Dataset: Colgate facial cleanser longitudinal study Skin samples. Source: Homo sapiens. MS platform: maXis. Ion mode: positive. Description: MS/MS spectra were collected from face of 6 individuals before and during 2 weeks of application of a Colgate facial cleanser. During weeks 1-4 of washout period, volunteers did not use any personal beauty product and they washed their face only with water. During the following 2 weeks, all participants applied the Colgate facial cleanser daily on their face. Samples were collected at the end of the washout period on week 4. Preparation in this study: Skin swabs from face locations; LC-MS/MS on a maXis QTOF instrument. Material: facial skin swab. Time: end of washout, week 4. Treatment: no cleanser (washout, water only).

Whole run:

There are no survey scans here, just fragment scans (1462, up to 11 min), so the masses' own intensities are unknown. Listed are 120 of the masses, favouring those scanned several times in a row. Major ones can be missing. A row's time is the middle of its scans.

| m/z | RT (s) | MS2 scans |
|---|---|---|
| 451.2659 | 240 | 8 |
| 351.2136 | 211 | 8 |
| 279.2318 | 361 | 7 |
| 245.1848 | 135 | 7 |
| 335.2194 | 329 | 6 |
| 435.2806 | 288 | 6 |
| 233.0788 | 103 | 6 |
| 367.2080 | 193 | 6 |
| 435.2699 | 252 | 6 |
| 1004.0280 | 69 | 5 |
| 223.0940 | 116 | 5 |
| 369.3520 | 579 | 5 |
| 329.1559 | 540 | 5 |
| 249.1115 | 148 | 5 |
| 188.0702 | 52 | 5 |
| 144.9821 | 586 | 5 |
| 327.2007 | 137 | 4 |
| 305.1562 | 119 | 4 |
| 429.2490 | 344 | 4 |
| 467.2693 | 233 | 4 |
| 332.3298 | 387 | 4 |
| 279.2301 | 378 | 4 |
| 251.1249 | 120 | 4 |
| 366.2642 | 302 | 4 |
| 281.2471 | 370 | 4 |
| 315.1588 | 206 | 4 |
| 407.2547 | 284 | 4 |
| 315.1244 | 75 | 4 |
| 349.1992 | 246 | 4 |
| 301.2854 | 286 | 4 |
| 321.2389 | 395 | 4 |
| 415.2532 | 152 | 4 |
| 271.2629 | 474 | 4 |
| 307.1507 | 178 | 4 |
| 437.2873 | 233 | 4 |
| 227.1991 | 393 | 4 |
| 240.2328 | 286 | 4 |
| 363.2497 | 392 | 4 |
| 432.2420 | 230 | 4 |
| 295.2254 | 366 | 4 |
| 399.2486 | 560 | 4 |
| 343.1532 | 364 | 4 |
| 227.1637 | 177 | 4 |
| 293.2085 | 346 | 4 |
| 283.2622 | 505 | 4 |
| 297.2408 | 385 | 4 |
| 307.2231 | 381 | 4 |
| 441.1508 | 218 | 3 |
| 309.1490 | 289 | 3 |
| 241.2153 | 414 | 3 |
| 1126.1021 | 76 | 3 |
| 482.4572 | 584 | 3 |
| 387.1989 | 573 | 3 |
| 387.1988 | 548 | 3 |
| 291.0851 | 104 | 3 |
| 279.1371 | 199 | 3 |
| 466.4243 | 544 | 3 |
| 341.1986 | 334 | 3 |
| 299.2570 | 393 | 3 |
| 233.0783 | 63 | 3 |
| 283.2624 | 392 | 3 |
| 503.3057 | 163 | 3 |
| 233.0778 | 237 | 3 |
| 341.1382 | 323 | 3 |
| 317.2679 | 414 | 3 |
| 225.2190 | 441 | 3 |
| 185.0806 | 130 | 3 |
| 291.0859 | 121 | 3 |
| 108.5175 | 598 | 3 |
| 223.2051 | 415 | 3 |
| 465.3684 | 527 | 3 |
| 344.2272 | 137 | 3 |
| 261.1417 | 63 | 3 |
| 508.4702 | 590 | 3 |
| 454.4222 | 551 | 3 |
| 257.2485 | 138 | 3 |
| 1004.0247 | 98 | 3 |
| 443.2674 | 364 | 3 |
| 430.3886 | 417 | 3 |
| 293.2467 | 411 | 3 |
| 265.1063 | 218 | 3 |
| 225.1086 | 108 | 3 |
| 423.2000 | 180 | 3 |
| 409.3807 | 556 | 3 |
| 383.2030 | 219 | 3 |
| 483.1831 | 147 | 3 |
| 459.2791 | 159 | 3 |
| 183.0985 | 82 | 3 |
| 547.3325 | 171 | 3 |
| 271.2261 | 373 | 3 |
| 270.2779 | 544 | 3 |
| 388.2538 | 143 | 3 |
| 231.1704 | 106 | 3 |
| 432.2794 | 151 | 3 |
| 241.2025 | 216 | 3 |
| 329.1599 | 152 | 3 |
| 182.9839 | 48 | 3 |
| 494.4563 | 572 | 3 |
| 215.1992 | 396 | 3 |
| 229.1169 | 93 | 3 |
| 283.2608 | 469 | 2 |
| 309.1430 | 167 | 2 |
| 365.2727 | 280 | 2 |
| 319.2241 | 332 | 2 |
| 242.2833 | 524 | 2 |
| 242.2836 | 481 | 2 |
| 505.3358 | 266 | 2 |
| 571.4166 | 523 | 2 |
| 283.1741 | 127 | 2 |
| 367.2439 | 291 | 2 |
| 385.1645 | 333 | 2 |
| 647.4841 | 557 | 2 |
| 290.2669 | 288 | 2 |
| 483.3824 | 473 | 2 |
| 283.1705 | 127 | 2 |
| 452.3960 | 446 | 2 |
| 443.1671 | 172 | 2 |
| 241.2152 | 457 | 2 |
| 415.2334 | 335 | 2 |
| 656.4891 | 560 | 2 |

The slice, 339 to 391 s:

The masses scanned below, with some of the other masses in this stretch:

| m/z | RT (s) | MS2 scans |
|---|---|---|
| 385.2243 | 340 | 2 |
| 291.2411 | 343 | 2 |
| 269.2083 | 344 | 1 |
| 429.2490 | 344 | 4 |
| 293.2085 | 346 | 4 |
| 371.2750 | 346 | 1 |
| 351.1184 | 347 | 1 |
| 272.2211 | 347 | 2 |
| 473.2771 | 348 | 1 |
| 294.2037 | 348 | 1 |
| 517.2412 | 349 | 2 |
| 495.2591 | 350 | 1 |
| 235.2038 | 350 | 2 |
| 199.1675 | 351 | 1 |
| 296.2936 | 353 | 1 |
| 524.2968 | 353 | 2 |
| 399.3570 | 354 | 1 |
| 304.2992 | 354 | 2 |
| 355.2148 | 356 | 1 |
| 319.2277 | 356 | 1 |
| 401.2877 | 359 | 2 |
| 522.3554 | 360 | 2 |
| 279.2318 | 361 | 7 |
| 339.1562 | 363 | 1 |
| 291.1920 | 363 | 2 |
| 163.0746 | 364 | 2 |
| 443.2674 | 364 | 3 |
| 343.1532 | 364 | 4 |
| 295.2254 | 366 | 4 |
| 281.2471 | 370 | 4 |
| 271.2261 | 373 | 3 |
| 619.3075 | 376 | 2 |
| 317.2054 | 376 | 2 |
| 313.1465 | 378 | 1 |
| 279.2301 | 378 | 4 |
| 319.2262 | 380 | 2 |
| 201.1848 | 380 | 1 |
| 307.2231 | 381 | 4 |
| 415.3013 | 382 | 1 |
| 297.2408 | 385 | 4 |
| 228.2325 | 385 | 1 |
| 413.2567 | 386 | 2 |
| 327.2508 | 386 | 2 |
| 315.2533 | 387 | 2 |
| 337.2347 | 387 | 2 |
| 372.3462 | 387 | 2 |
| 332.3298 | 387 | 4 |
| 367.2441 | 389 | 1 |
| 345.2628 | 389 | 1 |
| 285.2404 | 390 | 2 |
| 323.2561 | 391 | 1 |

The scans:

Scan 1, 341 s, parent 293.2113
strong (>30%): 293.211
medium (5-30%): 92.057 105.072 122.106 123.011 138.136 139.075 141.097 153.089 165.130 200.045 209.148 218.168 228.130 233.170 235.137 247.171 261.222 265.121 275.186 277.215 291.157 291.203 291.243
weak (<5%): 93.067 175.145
Ion formula probably C18H29O3+. A better scan would help confirm this.

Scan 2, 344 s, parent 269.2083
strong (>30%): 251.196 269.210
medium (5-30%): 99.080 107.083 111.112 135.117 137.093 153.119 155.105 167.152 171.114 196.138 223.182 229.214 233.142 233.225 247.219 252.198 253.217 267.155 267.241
Composition C16H29O3+; not identified further. A better scan would help confirm this.

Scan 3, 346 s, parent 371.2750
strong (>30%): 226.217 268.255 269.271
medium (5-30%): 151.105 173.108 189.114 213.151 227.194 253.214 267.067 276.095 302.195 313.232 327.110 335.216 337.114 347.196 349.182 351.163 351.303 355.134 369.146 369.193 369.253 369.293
Ion formula probably C19H40NaO5+. This ion alone may not settle the call. Some main peaks are unassigned, so the spectrum may be mixed.

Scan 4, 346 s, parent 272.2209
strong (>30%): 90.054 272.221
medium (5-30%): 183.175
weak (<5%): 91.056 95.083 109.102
[M+H]+ of C15H29NO3; probably 2-(dodecanoylamino)propanoic acid, CCCCCCCCCCCC(=O)NC(C)C(=O)O or a near isomer. Estimated probability 0.82.
Ranked candidates for C15H29NO3 [M+H]+:
- 2-(dodecanoylamino)propanoic acid, CCCCCCCCCCCC(=O)NC(C)C(=O)O (40%)
- N-Dodecanoyl-N-methylglycine, CCCCCCCCCCCC(=O)N(C)CC(=O)O (17%)
- other (43%)
Peak formulas, by exact mass:
- m/z 90.054 C3H8NO2+
- m/z 183.175 C12H23O+ (C3H7NO2 lost)
- m/z 272.221 precursor

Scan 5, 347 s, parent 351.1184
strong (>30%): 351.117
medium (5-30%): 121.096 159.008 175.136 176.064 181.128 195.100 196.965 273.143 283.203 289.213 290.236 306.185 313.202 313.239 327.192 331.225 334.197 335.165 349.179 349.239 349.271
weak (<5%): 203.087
Ion formula probably C19H20NaO5+. This ion alone may not settle the call.

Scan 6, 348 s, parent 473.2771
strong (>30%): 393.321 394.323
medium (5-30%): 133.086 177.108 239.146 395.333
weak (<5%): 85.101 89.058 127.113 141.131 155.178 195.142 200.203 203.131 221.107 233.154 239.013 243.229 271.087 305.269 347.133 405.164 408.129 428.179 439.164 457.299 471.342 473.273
Ion formula probably C21H45O9S+. This ion alone may not settle the call. Estimated probability 0.63.
Peak formulas, by exact mass:
- m/z 133.086 C6H13O3+
- m/z 239.146 C14H23OS+
- m/z 393.321 C21H45O6+ (SO3 lost)
- m/z 473.273 precursor

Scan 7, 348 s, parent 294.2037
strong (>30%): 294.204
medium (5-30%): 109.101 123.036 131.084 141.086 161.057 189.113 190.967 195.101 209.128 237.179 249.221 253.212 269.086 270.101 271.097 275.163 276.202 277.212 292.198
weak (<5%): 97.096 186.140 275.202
Elutes with scan 4, and together they fit one molecule, C15H29NO3, as [M+H]+ there and [M+Na]+ here. So this ion is probably C15H29NNaO3+.

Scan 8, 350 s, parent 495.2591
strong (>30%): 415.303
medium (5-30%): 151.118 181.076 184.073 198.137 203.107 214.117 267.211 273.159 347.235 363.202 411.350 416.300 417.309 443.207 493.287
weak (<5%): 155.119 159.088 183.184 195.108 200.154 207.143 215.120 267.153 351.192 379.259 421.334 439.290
Ion C21H44NaO9S+, likely [M+Na]+ of C21H44O9S; structure open. This ion alone may not settle the call. Estimated probability 0.77.
Peak formulas, by exact mass:
- m/z 203.107 C13H15O2+
- m/z 415.303 C21H44NaO6+ (SO3 lost)

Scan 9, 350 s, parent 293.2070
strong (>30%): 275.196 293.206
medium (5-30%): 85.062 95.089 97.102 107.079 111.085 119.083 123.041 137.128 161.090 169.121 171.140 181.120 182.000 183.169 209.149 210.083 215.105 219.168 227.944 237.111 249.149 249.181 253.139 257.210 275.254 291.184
Ion formula probably C16H30NaO3+. This ion alone may not settle the call.

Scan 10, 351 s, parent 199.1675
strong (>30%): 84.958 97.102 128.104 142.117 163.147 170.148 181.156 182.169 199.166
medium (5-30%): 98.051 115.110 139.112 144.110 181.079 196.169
Composition C12H23O2+; not identified further. A better scan would help confirm this.

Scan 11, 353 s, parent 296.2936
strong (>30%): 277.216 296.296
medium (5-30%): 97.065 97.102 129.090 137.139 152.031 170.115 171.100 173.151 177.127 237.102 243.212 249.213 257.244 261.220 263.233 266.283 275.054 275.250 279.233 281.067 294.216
Ion formula probably C19H38NO+. A better scan would help confirm this.

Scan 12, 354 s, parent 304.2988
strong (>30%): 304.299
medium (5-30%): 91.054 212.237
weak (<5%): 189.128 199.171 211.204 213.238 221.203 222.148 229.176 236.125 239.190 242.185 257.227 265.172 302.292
[M]+ of C21H38N; probably Benzododecinium, CCCCCCCCCCCC[N+](C)(C)Cc1ccccc1 or a near isomer. Estimated probability 0.90. Class: Benzene and substituted derivatives. A better scan would help confirm this.
Peak formulas, by exact mass:
- m/z 91.054 C7H7+
- m/z 212.237 C14H30N+ (C7H8 lost)

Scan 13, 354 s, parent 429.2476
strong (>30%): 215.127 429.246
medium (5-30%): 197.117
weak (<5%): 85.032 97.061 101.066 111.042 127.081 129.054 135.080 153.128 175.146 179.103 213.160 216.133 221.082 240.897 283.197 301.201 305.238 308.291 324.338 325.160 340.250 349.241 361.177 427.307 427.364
Ion formula probably C22H37O8+. Estimated probability 0.63.
Peak formulas, by exact mass:
- m/z 129.054 C6H9O3+
- m/z 135.080 C9H11O+
- m/z 153.128 C10H17O+
- m/z 197.117 C11H17O3+
- m/z 215.127 C11H19O4+
- m/z 221.082 C12H13O4+
- m/z 301.201 C16H29O5+
- m/z 429.246 precursor

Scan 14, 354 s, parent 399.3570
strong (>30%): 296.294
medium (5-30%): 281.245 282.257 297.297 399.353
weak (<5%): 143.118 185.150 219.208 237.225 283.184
[M+H]+ of C23H46N2O3; probably pendecamaine, CCCCCCCCCCCCCCCC(=O)NCCC[N+](C)(C)CC(=O)[O-] or a near isomer. Estimated probability 0.78. Class: Carboxylic acids and derivatives.
Peak formulas, by exact mass:
- m/z 281.245 C18H33O2+
- m/z 296.294 C19H38NO+
- m/z 399.353 precursor

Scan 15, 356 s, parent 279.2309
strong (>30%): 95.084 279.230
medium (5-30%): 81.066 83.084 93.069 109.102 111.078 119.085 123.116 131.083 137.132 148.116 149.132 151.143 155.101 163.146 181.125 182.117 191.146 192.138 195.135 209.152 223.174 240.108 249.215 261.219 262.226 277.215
Composition C18H31O2+; not identified further. Estimated probability 1.00. Class: Fatty Acyls.
Peak formulas, by exact mass:
- m/z 83.084 C6H11+
- m/z 93.069 C7H9+
- m/z 95.084 C7H11+
- m/z 109.102 C8H13+
- m/z 119.085 C9H11+
- m/z 123.116 C9H15+
- m/z 137.132 C10H17+
- m/z 149.132 C11H17+
- m/z 209.152 C13H21O2+ (C5H10 lost)
- m/z 261.219 C18H29O+ (H2O lost)
- m/z 279.230 precursor

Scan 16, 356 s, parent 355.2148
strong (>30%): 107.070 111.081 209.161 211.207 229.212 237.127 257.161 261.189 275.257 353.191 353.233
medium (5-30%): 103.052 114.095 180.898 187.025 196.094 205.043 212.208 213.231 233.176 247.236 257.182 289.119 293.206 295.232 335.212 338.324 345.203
Ion formula probably C16H35O6S+. A better scan would help confirm this. Some main peaks are unassigned, so the spectrum may be mixed.

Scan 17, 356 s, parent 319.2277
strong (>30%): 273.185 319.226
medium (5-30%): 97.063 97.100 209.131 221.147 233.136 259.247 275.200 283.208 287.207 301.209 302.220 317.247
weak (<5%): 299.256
Ion formula probably C20H31O3+.

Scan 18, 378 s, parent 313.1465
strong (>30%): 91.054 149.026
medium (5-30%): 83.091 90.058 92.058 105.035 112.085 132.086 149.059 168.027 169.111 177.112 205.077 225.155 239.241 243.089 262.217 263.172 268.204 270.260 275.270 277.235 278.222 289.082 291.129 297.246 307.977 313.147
Ion formula probably C20H17N4+. A better scan would help confirm this.

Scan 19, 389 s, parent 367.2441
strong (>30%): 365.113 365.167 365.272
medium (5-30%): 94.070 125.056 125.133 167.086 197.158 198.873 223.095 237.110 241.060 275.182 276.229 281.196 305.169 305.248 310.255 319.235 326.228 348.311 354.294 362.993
Ion formula probably C19H36NaO5+. This ion alone may not settle the call.

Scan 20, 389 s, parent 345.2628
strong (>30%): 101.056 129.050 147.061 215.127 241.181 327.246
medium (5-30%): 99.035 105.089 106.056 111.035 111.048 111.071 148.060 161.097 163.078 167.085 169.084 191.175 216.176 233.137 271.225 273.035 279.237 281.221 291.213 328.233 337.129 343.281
Ion formula probably C19H37O5+. Some main peaks are unassigned, so the spectrum may be mixed.

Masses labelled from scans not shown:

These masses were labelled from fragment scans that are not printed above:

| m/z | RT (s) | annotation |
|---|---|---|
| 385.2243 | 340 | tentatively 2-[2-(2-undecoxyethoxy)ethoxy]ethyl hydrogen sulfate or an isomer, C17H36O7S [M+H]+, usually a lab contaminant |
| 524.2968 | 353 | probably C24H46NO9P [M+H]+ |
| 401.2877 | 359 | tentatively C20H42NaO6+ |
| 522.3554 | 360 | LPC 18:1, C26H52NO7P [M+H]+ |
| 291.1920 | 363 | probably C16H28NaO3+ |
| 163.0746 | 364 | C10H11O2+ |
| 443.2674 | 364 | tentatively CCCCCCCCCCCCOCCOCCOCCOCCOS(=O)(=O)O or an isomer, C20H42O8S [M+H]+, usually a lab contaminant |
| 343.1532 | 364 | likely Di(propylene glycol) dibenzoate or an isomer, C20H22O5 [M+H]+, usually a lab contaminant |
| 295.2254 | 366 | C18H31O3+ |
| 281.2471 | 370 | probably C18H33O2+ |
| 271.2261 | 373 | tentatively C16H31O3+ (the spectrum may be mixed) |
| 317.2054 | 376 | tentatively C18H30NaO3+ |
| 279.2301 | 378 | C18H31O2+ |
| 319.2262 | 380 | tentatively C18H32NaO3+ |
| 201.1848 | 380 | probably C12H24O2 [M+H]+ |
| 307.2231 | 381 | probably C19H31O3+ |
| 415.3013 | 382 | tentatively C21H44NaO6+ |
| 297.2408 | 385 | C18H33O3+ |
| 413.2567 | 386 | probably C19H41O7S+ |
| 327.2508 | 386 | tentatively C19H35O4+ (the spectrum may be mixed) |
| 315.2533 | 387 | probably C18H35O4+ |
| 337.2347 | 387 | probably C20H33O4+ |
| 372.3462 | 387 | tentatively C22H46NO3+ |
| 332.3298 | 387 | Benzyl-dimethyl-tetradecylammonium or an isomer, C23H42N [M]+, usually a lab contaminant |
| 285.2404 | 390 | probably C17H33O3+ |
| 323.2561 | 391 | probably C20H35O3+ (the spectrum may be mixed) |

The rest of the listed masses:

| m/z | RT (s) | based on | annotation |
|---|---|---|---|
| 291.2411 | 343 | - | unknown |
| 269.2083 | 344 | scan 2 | probably C16H29O3+ |
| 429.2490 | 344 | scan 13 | tentatively C22H37O8+, in a PEG-type series, so probably a contaminant |
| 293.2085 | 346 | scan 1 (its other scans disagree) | tentatively C18H29O3+ |
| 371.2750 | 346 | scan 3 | tentatively C19H40NaO5+ (the spectrum may be mixed) |
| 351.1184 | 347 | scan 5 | tentatively C19H20NaO5+ |
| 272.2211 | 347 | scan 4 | likely 2-(dodecanoylamino)propanoic acid or an isomer, C15H29NO3 [M+H]+ |
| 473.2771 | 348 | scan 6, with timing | probably [M+H]+ of the molecule that gives 495.2591 (C21H44O9S) |
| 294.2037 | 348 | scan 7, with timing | probably [M+Na]+ of the molecule that gives 272.2211 (likely 2-(dodecanoylamino)propanoic acid or an isomer) |
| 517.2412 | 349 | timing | probably [M+2Na-H]+ of the molecule that gives 495.2591 (C21H44O9S) |
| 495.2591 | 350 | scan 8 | probably C21H44O9S [M+Na]+ |
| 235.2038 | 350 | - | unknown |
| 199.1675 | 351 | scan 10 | probably C12H23O2+ |
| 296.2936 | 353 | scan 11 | tentatively C19H38NO+ |
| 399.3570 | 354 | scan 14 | likely pendecamaine or an isomer, C23H46N2O3 [M+H]+, usually a lab contaminant |
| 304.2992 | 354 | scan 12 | likely Benzododecinium or an isomer, C21H38N [M]+, usually a lab contaminant |
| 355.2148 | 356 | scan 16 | tentatively C16H35O6S+ (the spectrum may be mixed) |
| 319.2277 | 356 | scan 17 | tentatively C20H31O3+ |
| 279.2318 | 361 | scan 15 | C18H31O2+ |
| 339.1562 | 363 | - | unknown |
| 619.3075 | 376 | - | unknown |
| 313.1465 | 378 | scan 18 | tentatively C20H17N4+ |
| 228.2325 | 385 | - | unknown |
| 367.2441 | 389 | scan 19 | tentatively C19H36NaO5+ |
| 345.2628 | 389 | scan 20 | tentatively C19H37O5+ (the spectrum may be mixed) |

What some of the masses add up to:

- At 347 s, 2 masses probably come from one molecule, likely 2-(dodecanoylamino)propanoic acid or an isomer (C15H29NO3): 272.2211 [M+H]+ and 294.2037 [M+Na]+.
- At 350 s, 3 masses probably come from one molecule, C21H44O9S: 495.2591 [M+Na]+, 473.2771 [M+H]+ and 517.2412 [M+2Na-H]+.